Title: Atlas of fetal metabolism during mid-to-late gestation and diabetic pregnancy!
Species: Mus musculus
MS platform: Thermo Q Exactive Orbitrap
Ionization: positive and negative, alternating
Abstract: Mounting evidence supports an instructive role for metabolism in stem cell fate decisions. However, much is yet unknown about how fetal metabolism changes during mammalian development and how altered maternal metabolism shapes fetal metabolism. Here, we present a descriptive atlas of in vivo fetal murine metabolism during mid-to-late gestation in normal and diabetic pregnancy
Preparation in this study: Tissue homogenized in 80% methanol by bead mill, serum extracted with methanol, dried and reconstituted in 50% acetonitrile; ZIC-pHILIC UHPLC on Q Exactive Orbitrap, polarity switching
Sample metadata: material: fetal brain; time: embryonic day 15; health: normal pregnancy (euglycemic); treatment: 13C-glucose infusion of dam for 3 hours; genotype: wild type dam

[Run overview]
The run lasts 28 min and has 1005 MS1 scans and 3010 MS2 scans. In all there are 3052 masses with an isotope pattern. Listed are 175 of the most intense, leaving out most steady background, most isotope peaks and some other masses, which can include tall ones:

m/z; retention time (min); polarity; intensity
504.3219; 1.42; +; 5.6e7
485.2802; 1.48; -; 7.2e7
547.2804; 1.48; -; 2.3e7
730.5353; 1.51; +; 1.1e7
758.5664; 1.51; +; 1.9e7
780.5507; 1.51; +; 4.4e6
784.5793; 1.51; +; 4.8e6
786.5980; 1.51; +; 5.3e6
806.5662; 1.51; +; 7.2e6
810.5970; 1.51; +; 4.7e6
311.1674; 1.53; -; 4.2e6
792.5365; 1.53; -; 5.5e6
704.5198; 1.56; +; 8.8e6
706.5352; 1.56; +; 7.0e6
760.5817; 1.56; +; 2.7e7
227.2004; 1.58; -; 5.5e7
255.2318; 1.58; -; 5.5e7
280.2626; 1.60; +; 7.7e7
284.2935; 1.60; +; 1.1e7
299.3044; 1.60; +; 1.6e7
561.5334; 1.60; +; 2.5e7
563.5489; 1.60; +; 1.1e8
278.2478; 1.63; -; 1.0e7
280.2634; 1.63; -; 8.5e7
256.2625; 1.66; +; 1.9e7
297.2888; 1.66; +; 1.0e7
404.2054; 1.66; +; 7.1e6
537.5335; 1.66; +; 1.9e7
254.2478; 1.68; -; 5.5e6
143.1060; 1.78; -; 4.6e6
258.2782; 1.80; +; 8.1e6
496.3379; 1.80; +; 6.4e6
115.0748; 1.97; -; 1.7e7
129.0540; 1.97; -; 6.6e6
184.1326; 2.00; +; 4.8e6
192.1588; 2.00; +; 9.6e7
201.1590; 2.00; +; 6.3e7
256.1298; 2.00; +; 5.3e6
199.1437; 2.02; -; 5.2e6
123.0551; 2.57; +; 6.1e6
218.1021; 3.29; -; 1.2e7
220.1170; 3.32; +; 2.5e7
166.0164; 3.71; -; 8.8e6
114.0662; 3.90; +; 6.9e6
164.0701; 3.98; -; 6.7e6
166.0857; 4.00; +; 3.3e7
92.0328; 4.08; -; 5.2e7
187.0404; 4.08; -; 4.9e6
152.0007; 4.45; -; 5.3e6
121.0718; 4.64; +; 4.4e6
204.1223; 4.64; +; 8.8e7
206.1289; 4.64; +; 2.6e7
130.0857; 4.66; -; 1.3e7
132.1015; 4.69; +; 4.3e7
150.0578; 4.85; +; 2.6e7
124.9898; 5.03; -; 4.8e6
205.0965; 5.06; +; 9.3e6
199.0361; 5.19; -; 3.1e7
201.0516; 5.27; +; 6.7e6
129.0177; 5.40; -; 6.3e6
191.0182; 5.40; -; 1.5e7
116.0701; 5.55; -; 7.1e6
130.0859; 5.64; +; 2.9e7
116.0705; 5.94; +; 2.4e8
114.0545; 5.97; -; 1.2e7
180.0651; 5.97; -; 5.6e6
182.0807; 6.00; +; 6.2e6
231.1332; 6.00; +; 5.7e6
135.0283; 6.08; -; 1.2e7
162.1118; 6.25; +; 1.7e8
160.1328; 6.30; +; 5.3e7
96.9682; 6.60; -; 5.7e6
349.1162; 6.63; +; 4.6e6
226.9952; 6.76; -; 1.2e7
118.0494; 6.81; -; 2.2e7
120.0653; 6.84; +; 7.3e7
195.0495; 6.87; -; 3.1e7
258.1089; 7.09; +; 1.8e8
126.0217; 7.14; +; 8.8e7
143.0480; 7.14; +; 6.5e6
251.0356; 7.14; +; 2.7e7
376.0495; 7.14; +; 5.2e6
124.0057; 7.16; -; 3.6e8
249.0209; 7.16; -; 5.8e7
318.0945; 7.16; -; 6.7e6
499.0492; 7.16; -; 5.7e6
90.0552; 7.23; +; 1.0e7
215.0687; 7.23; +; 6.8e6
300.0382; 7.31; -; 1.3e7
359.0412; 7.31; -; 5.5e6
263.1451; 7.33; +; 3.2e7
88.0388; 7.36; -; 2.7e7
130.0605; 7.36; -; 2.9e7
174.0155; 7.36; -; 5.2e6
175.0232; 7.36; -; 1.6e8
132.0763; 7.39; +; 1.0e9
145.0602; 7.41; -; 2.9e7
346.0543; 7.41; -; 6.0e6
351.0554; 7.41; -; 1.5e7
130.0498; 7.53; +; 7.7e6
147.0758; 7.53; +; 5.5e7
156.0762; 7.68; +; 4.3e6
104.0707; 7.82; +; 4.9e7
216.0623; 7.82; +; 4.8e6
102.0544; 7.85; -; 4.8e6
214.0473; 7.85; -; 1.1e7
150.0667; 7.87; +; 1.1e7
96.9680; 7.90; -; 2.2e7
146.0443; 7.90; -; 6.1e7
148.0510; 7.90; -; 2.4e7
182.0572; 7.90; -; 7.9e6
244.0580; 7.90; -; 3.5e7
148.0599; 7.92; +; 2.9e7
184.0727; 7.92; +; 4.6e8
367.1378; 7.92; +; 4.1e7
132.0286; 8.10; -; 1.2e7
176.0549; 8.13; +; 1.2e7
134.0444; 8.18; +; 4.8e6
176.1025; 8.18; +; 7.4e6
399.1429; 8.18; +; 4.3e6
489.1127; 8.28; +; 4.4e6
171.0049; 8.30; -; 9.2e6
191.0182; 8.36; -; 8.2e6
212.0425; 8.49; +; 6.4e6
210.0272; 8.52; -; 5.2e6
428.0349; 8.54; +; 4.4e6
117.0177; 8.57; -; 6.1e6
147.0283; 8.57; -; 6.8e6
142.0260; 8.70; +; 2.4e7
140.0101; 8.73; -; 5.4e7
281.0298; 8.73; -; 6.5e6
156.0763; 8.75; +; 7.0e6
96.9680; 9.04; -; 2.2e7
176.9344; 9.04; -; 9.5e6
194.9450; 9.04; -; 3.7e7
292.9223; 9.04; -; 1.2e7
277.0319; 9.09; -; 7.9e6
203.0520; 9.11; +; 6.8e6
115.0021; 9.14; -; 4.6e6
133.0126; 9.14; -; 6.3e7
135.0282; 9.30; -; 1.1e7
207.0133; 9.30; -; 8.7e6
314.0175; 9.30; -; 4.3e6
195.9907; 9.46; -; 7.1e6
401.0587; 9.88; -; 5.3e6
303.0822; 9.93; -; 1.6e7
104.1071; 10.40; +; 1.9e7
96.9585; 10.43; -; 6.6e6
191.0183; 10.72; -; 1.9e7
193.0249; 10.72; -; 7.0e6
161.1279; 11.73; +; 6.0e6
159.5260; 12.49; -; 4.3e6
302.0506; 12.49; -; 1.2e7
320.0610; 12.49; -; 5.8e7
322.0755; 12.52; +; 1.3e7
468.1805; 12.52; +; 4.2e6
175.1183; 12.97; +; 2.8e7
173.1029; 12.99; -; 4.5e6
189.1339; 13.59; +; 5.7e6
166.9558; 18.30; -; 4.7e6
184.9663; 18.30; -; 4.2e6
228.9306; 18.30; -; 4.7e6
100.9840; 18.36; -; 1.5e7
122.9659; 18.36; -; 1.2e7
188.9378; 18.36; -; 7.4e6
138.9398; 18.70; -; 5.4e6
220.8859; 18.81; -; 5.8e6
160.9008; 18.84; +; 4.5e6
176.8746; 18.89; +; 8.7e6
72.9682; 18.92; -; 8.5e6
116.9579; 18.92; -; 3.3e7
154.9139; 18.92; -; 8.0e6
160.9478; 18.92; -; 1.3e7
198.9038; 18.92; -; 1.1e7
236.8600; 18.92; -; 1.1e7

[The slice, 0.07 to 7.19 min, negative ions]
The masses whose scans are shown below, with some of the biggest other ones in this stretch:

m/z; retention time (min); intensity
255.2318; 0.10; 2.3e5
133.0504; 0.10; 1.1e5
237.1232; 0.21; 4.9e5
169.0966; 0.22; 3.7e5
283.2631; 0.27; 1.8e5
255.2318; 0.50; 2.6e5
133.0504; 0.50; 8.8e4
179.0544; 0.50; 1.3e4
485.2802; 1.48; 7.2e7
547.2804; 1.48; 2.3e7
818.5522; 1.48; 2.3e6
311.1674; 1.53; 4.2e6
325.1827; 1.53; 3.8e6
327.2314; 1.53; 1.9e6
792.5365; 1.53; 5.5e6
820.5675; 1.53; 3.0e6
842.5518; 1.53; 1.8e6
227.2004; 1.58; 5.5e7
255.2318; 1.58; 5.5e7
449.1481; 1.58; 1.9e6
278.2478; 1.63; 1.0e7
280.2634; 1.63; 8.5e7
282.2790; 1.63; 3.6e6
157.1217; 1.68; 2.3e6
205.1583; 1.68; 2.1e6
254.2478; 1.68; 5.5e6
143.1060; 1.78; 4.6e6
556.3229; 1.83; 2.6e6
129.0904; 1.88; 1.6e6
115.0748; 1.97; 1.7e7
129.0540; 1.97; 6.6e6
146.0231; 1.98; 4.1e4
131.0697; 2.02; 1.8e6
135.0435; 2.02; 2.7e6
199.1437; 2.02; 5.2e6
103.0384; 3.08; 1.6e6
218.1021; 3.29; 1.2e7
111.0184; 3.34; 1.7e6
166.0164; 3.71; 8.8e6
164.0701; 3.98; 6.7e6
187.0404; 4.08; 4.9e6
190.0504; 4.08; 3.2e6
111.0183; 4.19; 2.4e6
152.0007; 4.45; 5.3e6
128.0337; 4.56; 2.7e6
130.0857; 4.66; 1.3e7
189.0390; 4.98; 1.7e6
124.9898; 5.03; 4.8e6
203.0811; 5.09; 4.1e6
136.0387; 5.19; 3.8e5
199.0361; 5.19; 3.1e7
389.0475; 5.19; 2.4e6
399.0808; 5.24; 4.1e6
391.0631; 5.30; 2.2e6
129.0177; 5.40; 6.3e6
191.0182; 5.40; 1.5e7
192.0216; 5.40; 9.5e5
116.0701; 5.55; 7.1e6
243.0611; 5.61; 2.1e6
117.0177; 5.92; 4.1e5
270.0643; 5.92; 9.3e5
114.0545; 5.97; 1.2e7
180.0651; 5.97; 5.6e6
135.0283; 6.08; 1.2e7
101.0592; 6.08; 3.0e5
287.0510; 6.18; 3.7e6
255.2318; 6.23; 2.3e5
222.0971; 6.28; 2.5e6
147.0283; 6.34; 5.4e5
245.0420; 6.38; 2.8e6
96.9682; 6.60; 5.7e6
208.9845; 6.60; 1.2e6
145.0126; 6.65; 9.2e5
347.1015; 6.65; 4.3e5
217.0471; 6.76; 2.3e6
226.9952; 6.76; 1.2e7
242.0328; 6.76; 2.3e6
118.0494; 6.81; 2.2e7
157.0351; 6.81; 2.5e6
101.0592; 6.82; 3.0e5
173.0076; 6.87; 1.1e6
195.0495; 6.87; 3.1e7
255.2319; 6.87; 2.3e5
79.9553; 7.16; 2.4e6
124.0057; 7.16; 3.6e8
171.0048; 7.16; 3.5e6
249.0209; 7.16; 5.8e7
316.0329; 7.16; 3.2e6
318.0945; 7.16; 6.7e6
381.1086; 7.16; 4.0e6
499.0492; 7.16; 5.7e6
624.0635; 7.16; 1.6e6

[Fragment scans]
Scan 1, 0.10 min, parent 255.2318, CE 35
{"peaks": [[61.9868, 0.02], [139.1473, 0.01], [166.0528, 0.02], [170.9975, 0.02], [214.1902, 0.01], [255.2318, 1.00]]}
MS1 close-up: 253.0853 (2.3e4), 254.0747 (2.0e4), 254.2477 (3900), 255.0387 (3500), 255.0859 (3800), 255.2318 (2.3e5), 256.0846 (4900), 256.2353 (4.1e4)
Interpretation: Ion formula probably C16H31O2-.

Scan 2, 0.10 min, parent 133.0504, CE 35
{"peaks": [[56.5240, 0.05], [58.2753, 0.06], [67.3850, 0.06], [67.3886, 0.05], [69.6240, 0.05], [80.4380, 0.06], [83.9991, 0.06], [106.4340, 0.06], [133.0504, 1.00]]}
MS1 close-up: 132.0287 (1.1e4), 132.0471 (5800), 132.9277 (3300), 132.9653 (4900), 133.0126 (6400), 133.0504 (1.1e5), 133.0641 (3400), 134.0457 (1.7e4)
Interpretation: Ion formula probably C5H9O4-. This scan alone may not settle the call.

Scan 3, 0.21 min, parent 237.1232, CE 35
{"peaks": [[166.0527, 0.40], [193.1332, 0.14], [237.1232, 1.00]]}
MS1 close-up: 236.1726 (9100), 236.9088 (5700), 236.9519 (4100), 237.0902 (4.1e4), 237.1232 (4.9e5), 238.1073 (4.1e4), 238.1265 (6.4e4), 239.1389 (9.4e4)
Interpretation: Ion formula probably C12H17N2O3-.

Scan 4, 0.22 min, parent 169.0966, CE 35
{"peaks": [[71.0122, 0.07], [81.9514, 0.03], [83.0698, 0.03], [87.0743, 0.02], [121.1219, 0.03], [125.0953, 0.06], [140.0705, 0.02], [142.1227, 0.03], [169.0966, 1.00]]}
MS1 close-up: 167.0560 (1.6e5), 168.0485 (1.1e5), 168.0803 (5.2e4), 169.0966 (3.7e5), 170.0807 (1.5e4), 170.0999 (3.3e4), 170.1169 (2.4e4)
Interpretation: Ion formula probably C8H13N2O2-. This spectrum alone may not be enough to confirm it.

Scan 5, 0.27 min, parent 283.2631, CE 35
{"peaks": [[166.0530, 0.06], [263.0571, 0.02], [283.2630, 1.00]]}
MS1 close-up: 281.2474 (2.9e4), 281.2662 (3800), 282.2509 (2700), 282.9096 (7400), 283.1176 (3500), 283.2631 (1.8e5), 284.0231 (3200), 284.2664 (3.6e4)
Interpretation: Composition C18H35O2-; not identified further. This scan alone may not settle the call.

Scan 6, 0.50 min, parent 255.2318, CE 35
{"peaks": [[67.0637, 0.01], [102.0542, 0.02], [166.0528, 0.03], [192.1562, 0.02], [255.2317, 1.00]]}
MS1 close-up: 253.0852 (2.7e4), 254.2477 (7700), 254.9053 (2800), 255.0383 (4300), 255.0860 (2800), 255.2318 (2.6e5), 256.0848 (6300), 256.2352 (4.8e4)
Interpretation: Ion formula probably C16H31O2-.

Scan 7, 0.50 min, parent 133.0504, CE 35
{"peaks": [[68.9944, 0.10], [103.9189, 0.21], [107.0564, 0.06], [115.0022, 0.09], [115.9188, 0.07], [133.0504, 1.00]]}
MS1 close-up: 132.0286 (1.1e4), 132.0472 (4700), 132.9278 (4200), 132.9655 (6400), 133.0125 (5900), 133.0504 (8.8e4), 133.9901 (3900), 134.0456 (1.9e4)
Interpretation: Ion formula probably C5H9O4-. This scan alone may not settle the call.

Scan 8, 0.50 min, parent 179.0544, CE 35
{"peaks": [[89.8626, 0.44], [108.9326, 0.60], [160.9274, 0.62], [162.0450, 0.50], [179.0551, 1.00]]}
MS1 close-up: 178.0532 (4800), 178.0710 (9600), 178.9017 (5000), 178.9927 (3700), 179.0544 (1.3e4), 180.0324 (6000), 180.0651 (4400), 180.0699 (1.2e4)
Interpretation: Ion formula probably C6H11O6-. Another ion of the same compound would help confirm this. Much of the strong signal is not assigned to this ion.

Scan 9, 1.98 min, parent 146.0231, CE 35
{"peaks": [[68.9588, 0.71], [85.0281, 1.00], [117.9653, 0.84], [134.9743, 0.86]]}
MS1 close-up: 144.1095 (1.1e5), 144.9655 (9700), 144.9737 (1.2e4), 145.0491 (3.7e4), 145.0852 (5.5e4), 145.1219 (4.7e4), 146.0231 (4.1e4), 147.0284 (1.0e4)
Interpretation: Likely inorganic or metal-containing ion.

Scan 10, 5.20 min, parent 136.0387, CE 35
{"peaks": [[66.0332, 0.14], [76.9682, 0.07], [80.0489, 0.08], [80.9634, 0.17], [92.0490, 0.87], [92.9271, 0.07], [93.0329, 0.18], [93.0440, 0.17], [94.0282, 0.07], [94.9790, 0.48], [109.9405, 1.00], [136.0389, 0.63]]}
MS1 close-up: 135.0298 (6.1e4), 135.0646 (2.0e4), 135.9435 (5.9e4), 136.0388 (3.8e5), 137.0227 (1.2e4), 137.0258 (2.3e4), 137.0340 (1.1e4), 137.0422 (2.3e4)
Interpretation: Mass differences fit HNCO to 93.0329, CO2 to 92.0490. No formula scored well. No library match.

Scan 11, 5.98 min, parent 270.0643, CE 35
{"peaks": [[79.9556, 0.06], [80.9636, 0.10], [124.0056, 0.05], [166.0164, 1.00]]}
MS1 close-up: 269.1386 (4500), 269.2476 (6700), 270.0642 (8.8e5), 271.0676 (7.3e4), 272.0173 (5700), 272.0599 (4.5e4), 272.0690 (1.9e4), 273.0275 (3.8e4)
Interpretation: Likely formula C8H17NO7S ([M-H]-, ion C8H16NO7S-).

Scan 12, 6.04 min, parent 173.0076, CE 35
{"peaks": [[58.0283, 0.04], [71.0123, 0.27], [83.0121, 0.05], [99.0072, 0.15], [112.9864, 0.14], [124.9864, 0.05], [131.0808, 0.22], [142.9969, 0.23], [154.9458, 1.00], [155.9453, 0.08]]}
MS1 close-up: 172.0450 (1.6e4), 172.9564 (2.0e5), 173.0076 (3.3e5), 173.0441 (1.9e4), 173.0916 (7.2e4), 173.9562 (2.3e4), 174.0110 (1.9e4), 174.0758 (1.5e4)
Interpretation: Composition C6H5O6-; not identified further. This scan alone may not settle the call. Much of the strong signal is not assigned to this ion.

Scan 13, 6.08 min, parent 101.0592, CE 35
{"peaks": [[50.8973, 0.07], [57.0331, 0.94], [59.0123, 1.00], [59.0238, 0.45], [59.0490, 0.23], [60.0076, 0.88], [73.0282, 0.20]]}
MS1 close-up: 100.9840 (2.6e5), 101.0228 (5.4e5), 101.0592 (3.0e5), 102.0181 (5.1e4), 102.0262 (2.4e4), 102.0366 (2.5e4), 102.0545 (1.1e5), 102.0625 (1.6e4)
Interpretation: Mass differences fit C3H6 to 59.0123. No formula scored well. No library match. The spectrum may be mixed.

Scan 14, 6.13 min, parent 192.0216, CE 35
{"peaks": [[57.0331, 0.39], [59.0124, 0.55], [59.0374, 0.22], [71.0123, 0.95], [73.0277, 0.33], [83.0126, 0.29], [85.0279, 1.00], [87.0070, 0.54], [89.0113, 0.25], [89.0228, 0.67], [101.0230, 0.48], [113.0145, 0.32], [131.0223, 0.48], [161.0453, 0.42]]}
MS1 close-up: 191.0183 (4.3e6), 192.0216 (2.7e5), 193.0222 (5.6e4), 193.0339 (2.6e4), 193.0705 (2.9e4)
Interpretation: Ion formula probably C6H7O7-. The selected precursor is its M+1 isotope peak.

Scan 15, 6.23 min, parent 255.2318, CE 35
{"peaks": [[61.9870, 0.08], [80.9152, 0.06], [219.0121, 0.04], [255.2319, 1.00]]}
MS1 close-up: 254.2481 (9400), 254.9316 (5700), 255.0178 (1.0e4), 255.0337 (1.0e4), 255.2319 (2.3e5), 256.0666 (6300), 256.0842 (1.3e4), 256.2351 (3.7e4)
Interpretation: Composition C16H31O2-; not identified further.

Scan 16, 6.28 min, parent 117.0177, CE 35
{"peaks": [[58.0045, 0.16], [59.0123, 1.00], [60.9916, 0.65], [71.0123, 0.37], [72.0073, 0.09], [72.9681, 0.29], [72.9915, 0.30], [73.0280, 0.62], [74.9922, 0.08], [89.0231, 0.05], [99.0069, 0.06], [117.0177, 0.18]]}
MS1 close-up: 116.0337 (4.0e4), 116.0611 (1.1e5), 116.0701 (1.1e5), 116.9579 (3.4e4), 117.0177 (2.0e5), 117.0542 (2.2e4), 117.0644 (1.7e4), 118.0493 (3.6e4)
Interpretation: Mass differences fit CO2 to 73.0280, CH2O2 to 71.0123. No formula scored well. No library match.

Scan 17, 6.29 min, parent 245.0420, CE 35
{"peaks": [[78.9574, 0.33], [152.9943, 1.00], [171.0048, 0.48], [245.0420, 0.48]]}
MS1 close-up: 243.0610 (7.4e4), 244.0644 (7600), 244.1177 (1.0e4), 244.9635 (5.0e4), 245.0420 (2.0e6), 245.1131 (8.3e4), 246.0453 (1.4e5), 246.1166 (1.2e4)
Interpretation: Ion formula probably C6H14O8P-. This spectrum alone may not be enough to confirm it. Much of the strong signal is not assigned to this ion.

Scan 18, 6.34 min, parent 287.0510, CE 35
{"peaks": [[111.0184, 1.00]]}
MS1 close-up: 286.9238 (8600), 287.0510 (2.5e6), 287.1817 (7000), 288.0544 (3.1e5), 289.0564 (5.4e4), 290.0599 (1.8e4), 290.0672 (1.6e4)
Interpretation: Ion formula probably C10H11N2O8-.

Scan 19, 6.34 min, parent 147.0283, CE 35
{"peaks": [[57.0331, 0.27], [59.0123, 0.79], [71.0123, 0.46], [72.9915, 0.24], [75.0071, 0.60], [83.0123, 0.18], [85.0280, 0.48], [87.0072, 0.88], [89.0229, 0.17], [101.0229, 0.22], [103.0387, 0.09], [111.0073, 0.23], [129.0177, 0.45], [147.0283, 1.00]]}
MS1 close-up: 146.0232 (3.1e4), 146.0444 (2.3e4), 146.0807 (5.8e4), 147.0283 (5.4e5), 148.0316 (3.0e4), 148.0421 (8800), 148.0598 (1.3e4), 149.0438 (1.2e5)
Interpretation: Composition C5H7O5-; not identified further. Much of the strong signal is not assigned to this ion.

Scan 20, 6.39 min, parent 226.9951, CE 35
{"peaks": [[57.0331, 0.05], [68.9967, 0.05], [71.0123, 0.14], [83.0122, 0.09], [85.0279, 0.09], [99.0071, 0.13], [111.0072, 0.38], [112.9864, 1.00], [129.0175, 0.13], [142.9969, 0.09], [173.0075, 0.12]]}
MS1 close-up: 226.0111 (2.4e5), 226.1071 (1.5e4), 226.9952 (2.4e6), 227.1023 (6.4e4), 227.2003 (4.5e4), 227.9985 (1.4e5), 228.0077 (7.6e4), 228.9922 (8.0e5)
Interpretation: Ion formula probably C6H8ClO7-. Another ion of the same compound would help confirm this. Much of the strong signal is not assigned to this ion.

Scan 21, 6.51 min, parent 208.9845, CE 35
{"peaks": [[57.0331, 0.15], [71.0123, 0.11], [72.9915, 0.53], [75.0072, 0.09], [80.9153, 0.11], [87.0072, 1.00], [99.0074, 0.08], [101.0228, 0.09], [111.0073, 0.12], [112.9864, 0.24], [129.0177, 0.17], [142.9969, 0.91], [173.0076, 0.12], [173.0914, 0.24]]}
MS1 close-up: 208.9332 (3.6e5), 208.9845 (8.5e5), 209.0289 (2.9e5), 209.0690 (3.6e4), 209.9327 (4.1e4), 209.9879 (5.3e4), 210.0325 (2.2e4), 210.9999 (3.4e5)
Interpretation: Ion formula probably C6H6ClO6-. Much of the strong signal is not assigned to this ion.

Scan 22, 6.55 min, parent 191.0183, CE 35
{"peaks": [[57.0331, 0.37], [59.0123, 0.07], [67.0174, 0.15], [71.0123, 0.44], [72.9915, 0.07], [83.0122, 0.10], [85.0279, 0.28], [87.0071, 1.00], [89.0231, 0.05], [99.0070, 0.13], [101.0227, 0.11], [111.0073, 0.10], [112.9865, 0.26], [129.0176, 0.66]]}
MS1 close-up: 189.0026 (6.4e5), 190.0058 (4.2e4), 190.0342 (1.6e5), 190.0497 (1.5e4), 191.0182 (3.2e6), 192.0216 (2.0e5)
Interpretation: Composition C6H7O7-; not identified further. Much of the strong signal is not assigned to this ion.

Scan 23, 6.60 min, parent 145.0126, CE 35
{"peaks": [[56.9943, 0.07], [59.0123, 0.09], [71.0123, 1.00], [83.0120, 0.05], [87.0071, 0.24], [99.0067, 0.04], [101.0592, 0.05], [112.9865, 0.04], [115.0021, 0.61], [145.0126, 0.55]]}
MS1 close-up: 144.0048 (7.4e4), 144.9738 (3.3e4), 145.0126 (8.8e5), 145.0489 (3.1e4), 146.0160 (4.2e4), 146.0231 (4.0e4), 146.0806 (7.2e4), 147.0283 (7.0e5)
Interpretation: Mass differences fit CH2O to 115.0021, C2H2O3 to 71.0123. No formula scored well. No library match.

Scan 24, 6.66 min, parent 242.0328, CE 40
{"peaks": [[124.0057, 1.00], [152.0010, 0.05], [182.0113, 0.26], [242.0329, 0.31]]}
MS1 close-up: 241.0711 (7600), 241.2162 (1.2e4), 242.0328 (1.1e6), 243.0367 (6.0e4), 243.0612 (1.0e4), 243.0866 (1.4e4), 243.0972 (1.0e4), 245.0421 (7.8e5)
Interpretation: Ion formula probably C6H12NO7S-. Much of the strong signal is not assigned to this ion.

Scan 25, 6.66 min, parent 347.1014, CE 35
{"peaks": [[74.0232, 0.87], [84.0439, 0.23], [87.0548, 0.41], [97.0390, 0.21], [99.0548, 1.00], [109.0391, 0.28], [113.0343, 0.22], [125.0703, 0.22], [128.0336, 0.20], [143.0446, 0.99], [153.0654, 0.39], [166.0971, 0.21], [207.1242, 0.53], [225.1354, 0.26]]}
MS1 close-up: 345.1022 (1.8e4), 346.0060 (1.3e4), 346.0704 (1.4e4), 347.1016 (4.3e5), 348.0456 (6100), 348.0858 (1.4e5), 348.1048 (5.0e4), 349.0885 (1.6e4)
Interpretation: Ion formula probably C12H19N4O6S-.

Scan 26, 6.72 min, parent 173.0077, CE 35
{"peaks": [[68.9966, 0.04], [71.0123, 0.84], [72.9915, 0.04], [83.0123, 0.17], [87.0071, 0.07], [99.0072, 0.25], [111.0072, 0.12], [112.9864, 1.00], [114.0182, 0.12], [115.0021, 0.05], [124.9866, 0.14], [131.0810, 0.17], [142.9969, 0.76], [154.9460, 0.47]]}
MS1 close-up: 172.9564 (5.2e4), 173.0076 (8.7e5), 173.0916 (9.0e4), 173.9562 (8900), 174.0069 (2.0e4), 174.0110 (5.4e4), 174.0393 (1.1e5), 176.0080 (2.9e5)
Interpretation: Composition C6H5O6-; not identified further. This scan alone may not settle the call. Much of the strong signal is not assigned to this ion.

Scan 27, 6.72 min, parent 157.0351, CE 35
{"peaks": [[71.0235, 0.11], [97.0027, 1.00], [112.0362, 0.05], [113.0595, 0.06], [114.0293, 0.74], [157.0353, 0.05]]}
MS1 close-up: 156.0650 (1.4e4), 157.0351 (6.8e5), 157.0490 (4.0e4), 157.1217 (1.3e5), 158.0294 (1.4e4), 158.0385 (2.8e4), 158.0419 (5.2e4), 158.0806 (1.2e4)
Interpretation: Ion formula probably C4H5N4O3-. This spectrum alone may not be enough to confirm it. Much of the strong signal is not assigned to this ion.

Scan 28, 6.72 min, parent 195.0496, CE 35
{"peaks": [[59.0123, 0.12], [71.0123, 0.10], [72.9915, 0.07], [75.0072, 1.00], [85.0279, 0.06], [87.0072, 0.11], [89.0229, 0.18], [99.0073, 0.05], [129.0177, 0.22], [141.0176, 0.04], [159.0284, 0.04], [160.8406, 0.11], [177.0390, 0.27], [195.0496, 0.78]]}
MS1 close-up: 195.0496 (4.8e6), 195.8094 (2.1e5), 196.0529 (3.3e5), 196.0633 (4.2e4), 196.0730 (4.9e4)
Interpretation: Composition C6H11O7-; not identified further. This scan alone may not settle the call. Much of the strong signal is not assigned to this ion.

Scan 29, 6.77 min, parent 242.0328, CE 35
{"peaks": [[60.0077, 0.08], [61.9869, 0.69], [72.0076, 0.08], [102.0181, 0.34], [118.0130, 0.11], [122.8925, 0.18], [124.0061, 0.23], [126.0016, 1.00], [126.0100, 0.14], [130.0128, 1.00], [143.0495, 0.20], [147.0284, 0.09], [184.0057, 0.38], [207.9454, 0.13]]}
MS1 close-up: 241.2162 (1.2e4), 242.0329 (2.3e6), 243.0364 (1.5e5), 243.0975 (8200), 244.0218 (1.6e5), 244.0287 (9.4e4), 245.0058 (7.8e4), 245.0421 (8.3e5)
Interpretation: Ion formula probably C6H12NO7S-. This scan alone may not settle the call.

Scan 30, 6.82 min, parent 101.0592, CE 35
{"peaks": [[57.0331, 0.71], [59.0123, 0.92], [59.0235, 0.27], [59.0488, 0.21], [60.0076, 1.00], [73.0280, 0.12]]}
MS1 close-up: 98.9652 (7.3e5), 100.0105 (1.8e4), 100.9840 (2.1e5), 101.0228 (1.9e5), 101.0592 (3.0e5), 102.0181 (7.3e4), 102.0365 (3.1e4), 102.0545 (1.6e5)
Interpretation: Mass differences fit C3H6 to 59.0123. No formula scored well. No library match. The spectrum may be mixed.

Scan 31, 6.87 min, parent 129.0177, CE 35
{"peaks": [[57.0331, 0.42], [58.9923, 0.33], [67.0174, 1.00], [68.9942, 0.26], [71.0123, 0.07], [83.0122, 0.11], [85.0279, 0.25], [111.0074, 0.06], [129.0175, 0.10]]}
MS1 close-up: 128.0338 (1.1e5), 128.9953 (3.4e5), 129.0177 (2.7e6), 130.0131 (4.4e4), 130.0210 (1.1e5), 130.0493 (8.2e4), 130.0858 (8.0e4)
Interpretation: Mass differences fit CO2 to 85.0279, CH2O2 to 83.0122. No formula scored well. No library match.

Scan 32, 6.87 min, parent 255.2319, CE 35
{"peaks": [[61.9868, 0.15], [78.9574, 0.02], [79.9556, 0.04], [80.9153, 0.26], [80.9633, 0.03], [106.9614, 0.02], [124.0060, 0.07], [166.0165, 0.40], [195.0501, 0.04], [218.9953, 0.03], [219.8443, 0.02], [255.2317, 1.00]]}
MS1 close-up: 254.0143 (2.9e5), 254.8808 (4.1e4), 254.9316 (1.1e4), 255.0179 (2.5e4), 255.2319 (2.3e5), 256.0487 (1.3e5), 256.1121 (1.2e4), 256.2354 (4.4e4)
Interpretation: Ion formula probably C16H31O2-.

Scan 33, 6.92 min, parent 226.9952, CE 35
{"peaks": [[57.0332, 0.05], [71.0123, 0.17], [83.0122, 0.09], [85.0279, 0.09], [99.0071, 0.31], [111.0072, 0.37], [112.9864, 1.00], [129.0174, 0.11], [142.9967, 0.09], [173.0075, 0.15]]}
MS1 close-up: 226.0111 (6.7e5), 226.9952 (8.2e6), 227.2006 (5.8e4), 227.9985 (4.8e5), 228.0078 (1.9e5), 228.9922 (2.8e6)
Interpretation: Ion formula probably C6H8ClO7-. Another ion of the same compound would help confirm this. Much of the strong signal is not assigned to this ion.

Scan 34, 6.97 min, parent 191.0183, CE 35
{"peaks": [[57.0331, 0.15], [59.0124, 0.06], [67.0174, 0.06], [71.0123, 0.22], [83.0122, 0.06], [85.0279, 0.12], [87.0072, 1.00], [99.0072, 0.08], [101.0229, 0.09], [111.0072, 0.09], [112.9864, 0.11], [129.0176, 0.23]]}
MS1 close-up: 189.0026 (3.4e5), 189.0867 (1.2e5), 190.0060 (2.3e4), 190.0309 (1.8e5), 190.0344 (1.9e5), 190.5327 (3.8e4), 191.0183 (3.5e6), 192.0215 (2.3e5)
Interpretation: Composition C6H7O7-; not identified further. Much of the strong signal is not assigned to this ion.

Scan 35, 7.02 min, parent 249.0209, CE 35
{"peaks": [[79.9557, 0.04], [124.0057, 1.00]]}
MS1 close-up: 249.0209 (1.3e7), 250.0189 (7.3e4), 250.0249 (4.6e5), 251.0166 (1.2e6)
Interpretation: Ion formula probably C4H13N2O6S2-. Much of the strong signal is not assigned to this ion.

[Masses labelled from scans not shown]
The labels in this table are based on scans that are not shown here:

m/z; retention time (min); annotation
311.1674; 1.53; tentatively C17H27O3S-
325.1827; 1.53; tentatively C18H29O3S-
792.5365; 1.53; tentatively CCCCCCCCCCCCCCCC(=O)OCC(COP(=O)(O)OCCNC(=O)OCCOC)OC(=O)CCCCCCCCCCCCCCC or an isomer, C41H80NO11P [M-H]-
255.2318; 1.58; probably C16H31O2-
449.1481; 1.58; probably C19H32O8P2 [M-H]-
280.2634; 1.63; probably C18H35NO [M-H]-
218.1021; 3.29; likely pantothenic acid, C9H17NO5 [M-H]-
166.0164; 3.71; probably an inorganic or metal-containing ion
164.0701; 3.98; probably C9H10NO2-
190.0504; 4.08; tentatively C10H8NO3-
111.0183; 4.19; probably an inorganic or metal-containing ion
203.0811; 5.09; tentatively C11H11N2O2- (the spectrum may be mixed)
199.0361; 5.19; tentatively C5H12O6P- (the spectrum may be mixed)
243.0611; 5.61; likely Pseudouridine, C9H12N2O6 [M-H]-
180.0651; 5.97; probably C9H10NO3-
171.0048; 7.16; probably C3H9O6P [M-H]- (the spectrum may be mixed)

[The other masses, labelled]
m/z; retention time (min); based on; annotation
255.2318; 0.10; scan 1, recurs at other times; tentatively C16H31O2- (perhaps background, or a peak's tail)
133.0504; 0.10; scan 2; tentatively C5H9O4-
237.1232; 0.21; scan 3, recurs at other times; tentatively C12H17N2O3- (perhaps background, or a peak's tail)
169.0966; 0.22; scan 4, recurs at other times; tentatively C8H13N2O2- (perhaps background, or a peak's tail)
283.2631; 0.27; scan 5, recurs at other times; probably C18H35O2- (perhaps background, or a peak's tail)
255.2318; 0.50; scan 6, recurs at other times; tentatively C16H31O2- (perhaps background, or a peak's tail)
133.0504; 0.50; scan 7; tentatively C5H9O4-
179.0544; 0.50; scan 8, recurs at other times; tentatively C6H11O6- (the spectrum may be mixed) (perhaps background, or a peak's tail)
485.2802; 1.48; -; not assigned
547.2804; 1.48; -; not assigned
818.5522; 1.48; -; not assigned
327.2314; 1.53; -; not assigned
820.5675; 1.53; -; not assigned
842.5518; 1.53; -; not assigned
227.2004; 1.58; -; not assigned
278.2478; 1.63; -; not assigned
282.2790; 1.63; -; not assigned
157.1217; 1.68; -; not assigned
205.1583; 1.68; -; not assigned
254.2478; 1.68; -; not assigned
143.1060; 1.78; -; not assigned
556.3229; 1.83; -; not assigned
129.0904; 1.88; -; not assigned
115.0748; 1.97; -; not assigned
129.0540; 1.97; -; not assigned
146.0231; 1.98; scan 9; probably an inorganic or metal-containing ion
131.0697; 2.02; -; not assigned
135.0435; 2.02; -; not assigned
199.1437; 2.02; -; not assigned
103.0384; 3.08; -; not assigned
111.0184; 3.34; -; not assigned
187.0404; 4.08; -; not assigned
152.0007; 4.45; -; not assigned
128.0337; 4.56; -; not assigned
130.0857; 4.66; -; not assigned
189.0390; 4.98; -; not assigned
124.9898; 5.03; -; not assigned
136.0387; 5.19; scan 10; not assigned
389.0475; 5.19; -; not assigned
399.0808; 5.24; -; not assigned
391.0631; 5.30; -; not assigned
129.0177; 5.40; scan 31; not assigned
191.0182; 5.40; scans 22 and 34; probably C6H7O7- (the spectrum may be mixed)
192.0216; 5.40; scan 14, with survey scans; probably an isotope peak of 191.0182
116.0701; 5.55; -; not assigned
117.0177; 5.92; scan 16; not assigned
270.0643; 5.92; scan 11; probably C8H17NO7S [M-H]-
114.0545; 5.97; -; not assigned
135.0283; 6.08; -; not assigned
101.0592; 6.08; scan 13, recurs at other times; not assigned (perhaps background, or a peak's tail)
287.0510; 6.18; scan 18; tentatively C10H11N2O8-
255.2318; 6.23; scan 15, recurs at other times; probably C16H31O2- (perhaps background, or a peak's tail)
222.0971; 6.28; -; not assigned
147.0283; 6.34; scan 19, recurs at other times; probably C5H7O5- (the spectrum may be mixed) (perhaps background, or a peak's tail)
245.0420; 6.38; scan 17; tentatively C6H14O8P- (the spectrum may be mixed)
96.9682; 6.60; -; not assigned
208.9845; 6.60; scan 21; tentatively C6H6ClO6- (the spectrum may be mixed)
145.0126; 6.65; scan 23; not assigned
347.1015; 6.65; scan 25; tentatively C12H19N4O6S-
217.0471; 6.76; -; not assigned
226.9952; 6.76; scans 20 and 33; tentatively C6H8ClO7- (the spectrum may be mixed)
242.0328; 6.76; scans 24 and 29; tentatively C6H12NO7S- (the spectrum may be mixed)
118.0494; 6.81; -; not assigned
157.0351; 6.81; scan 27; tentatively C4H5N4O3- (the spectrum may be mixed)
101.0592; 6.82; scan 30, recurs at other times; not assigned (perhaps background, or a peak's tail)
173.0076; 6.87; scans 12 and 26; probably C6H5O6- (the spectrum may be mixed)
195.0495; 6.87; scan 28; probably C6H11O7- (the spectrum may be mixed)
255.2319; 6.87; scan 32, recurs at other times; tentatively C16H31O2- (perhaps background, or a peak's tail)
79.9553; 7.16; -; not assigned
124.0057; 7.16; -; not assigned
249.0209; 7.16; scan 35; tentatively C4H13N2O6S2- (the spectrum may be mixed)
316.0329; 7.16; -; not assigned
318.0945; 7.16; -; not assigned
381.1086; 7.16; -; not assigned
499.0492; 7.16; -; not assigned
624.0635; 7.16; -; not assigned